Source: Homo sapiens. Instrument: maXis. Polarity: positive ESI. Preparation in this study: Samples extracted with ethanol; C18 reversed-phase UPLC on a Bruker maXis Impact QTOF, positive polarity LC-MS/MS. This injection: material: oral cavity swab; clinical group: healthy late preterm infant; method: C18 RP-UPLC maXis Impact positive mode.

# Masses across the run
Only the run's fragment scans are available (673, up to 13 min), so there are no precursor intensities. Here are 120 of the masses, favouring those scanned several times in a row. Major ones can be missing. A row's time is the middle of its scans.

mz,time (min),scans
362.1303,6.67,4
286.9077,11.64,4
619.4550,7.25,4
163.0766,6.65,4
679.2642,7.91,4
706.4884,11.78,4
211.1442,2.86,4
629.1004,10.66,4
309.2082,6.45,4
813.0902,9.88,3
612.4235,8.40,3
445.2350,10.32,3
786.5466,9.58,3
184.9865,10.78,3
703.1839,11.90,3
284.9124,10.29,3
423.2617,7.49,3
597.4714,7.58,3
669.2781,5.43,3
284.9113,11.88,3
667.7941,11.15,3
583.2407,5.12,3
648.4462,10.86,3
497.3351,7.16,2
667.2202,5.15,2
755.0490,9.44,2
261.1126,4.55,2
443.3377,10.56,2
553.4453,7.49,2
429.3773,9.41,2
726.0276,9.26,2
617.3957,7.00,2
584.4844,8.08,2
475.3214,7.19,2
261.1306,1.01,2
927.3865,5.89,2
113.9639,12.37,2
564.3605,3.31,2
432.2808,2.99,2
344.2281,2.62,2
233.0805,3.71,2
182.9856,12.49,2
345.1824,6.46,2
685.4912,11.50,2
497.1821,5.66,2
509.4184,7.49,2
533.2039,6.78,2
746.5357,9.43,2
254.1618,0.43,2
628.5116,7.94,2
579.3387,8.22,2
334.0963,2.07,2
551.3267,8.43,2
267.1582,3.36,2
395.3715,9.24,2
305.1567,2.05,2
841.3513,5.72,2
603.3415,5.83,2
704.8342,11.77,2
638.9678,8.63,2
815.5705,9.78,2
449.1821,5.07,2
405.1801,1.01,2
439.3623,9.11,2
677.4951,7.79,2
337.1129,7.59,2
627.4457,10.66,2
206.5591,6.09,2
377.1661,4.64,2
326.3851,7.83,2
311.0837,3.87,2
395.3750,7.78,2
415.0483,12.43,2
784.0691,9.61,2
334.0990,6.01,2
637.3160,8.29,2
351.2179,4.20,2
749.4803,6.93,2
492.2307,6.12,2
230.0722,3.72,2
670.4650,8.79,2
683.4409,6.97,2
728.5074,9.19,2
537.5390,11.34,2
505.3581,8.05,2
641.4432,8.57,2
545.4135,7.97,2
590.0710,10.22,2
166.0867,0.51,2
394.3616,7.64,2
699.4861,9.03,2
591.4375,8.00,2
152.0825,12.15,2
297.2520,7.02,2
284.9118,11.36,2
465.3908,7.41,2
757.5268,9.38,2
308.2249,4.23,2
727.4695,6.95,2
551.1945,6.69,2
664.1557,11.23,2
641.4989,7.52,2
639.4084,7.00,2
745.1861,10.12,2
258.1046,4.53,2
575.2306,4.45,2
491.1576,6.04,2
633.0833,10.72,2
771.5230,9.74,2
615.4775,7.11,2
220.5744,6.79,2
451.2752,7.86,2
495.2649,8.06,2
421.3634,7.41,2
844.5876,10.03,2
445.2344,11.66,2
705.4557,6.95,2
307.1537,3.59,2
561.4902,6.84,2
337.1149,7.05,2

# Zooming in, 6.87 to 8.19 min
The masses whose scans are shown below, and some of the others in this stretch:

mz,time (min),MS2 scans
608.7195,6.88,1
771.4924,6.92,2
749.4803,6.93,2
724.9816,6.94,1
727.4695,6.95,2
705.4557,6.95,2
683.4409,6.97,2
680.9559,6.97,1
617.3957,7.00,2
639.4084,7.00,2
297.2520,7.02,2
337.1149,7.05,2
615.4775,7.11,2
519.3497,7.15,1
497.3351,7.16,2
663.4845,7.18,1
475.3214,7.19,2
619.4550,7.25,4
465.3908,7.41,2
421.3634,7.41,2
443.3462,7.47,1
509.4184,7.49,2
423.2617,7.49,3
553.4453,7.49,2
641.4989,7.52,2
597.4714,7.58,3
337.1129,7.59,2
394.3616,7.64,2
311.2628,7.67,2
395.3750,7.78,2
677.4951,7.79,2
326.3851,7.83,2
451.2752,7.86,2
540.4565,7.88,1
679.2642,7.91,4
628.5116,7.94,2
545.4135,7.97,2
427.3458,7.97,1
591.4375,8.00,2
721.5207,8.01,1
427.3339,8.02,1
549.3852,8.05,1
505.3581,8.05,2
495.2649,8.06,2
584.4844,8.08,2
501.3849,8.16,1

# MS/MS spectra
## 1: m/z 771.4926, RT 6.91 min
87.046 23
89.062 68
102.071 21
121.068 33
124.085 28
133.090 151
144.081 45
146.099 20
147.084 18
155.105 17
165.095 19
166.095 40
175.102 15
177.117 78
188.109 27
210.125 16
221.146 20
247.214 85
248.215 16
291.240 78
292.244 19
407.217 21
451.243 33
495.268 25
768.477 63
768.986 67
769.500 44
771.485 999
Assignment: By mass alone: 89.062 C4H9O2+, 87.046 C4H7O2+. Often a marker: 89.062 (polyethylene glycol unit); isomers are possible. No confident formula. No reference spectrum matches.

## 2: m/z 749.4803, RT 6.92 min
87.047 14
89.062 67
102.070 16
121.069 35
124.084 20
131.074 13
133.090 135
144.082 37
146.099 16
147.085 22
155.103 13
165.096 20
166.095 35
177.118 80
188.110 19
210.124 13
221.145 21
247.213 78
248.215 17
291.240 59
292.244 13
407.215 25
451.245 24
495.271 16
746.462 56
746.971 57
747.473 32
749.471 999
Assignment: No confident formula. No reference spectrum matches.

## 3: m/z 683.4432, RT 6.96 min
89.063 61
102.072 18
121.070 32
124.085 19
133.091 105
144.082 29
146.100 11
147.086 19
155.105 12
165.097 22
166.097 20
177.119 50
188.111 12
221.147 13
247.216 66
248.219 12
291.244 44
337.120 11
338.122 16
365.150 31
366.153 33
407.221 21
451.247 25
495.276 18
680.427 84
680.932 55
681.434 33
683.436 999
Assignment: Ion formula probably C35H64NaO11+. This scan alone may not settle the call.

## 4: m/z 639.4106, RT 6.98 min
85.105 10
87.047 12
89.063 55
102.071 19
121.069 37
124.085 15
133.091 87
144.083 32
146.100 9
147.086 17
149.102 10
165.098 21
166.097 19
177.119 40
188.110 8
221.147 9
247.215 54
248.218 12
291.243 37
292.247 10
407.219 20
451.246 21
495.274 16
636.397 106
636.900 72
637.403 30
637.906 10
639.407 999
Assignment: Ion formula probably C33H60NaO10+. This scan alone may not settle the call.

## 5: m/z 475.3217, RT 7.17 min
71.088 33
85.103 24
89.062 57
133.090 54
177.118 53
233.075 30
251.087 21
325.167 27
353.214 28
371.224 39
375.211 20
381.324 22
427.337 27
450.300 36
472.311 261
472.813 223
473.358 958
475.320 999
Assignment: Ion formula probably C27H43N2O5+. This spectrum alone may not be enough to confirm it. Much of the strong signal is not assigned to this ion.

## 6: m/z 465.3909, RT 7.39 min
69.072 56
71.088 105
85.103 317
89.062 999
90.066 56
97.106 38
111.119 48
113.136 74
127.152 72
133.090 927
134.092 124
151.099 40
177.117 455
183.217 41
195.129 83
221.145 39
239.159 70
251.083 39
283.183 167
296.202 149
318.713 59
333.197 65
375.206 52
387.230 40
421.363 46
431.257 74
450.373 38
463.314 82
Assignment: By mass alone: 89.062 C4H9O2+, 85.103 C6H13+, 69.072 C5H9+. Often a marker: 89.062 (polyethylene glycol unit); isomers are possible. No confident formula. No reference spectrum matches.

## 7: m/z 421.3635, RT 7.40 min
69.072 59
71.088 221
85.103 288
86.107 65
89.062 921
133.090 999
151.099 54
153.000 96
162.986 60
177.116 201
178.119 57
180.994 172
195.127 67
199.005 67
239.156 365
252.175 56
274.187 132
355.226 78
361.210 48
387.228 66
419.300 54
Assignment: By mass alone: 89.062 C4H9O2+, 85.103 C6H13+, 71.088 C5H11+. Often a marker: 89.062 (polyethylene glycol unit); isomers are possible. No confident formula. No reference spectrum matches.

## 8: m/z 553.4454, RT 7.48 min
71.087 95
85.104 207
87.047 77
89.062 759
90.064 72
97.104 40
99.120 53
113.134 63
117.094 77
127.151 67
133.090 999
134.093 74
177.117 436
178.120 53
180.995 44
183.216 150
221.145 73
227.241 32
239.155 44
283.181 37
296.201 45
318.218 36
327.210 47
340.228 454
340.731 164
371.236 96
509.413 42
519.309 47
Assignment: Ion formula probably C28H61N2O8+. This ion alone may not settle the call. (p = 0.90).
Annotated peaks: 71.087 C5H11+; 113.134 C8H17+; 239.155 C16H19N2+; 296.201 C20H26NO+; 371.236 C15H35N2O8+

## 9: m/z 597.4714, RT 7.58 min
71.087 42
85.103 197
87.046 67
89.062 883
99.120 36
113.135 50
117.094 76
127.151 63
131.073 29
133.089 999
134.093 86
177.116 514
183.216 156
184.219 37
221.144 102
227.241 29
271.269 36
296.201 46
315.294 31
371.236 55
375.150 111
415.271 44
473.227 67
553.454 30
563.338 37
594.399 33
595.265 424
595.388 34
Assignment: By mass alone: 127.151 C9H19+, 89.062 C4H9O2+, 87.046 C4H7O2+, 85.103 C6H13+. Often a marker: 89.062 (polyethylene glycol unit); isomers are possible. No confident formula. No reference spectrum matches.

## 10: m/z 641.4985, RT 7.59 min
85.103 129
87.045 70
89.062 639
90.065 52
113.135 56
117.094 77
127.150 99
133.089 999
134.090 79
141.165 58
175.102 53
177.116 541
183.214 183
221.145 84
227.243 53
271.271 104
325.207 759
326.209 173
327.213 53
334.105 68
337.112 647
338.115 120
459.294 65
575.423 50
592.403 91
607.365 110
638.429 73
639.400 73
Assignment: By mass alone: 141.165 C10H21+, 127.150 C9H19+, 113.135 C8H17+, 89.062 C4H9O2+, 87.045 C4H7O2+, 85.103 C6H13+. Often a marker: 89.062 (polyethylene glycol unit); isomers are possible. No confident formula. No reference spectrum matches.

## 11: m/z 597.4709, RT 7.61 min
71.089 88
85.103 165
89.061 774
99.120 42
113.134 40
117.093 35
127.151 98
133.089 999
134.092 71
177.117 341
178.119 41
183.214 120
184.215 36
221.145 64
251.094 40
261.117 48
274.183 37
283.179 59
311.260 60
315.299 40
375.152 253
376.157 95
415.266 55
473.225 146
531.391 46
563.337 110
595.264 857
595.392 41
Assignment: By mass alone: 89.061 C4H9O2+, 85.103 C6H13+. Often a marker: 89.061 (polyethylene glycol unit); isomers are possible. No confident formula. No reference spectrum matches.

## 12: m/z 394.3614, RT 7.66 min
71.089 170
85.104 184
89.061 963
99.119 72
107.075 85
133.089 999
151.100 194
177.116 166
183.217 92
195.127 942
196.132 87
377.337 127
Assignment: Losses from the precursor: NH3 to 377.337. By mass alone: 99.119 C7H15+, 89.061 C4H9O2+. Often a marker: 89.061 (polyethylene glycol unit); isomers are possible. No confident formula. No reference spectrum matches.

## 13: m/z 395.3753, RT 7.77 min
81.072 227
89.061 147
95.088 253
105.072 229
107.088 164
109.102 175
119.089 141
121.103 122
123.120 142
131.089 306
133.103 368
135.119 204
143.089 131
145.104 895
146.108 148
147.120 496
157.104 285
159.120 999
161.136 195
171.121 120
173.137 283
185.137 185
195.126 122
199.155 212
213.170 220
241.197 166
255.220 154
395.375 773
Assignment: By mass alone: 135.119 C10H15+, 121.103 C9H13+, 107.088 C8H11+, 95.088 C7H11+, 89.061 C4H9O2+, 81.072 C6H9+. No confident formula. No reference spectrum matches.

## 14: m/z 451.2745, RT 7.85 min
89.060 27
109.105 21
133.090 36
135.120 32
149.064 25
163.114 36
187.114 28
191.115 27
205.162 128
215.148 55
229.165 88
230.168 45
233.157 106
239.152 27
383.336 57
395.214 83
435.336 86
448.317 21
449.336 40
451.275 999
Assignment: Losses from the precursor: C4H8 to 395.214. By mass alone: 89.060 C4H9O2+. Often a marker: 89.060 (polyethylene glycol unit); isomers are possible. No confident formula. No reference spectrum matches.

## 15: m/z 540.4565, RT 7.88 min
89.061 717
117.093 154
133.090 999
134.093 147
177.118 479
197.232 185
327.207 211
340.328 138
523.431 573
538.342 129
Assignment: Ion formula probably C32H62NO5+. This scan alone may not settle the call. (p = 0.68).
Annotated peaks: 117.093 C6H13O2+

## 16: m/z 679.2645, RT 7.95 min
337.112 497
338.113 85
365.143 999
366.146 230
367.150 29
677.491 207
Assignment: Ranked ion formulas (unconfirmed): C33H43O15+ 0.16. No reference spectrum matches.

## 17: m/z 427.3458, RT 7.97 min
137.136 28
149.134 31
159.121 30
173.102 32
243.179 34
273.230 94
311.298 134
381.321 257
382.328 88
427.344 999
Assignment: Losses from the precursor: CH3NO to 382.328. By mass alone: 149.134 C11H17+. No confident formula. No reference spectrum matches.

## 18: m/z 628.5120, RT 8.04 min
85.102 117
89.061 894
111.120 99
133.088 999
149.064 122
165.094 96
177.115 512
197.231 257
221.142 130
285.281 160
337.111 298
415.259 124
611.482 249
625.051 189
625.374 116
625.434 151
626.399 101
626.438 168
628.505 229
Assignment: By mass alone: 89.061 C4H9O2+, 85.102 C6H13+. Often a marker: 89.061 (polyethylene glycol unit); isomers are possible. No confident formula. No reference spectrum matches.

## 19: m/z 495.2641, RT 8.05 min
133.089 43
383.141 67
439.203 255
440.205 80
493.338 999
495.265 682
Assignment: Ion formula probably C30H40O4P+. This scan alone may not settle the call.

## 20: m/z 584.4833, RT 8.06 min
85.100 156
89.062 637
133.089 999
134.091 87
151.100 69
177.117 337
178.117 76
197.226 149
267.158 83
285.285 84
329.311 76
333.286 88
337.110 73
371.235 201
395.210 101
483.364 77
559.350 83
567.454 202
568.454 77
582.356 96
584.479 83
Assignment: By mass alone: 89.062 C4H9O2+, 85.100 C6H13+. Often a marker: 89.062 (polyethylene glycol unit); isomers are possible. No confident formula. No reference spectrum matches.

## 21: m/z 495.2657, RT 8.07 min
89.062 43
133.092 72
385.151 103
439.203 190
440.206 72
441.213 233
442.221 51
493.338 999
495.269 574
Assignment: Ion formula probably C30H40O4P+. This scan alone may not settle the call.

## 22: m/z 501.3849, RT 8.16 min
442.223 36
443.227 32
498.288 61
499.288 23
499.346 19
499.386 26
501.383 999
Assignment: Ion formula probably C32H51O4+. What was isolated is the M+2 isotope of that ion.

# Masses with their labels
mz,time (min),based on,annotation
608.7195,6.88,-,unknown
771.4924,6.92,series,"probably a PEG-type polymer or detergent, in a series with steps of C2H4O"
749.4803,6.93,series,"probably a PEG-type polymer or detergent, in a series with steps of C2H4O"
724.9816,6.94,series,"probably a PEG-type polymer or detergent, in a series with steps of C2H4O"
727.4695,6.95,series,"probably a PEG-type polymer or detergent, in a series with steps of C2H4O"
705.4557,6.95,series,"probably a PEG-type polymer or detergent, in a series with steps of C2H4O"
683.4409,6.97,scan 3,"tentatively C35H64NaO11+, in a PEG-type series, so probably a contaminant"
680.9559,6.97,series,"probably a PEG-type polymer or detergent, in a series with steps of C2H4O"
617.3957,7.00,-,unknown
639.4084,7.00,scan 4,tentatively C33H60NaO10+
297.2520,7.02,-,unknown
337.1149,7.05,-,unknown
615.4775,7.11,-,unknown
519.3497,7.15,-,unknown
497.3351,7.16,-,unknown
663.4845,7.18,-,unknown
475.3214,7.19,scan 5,tentatively C27H43N2O5+ (the spectrum may be mixed)
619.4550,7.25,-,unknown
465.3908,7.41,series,"probably a PEG-type polymer or detergent, in a series with steps of C2H4O"
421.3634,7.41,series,"probably a PEG-type polymer or detergent, in a series with steps of C2H4O"
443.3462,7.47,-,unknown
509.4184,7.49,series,"probably a PEG-type polymer or detergent, in a series with steps of C2H4O"
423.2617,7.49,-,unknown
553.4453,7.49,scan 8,tentatively C28H61N2O8+
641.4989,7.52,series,"probably a PEG-type polymer or detergent, in a series with steps of C2H4O"
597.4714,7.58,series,"probably a PEG-type polymer or detergent, in a series with steps of C2H4O"
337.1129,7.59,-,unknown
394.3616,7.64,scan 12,unknown
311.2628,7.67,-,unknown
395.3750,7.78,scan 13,unknown
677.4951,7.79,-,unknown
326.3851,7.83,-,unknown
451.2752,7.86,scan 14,unknown
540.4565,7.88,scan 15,tentatively C32H62NO5+
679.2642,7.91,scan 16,unknown
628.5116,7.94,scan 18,unknown
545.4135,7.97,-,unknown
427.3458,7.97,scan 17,unknown
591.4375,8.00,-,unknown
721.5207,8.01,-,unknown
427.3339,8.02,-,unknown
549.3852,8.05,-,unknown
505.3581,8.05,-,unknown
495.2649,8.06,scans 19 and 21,tentatively C30H40O4P+
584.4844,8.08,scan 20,unknown
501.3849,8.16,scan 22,perhaps an isotope peak of C32H51O4+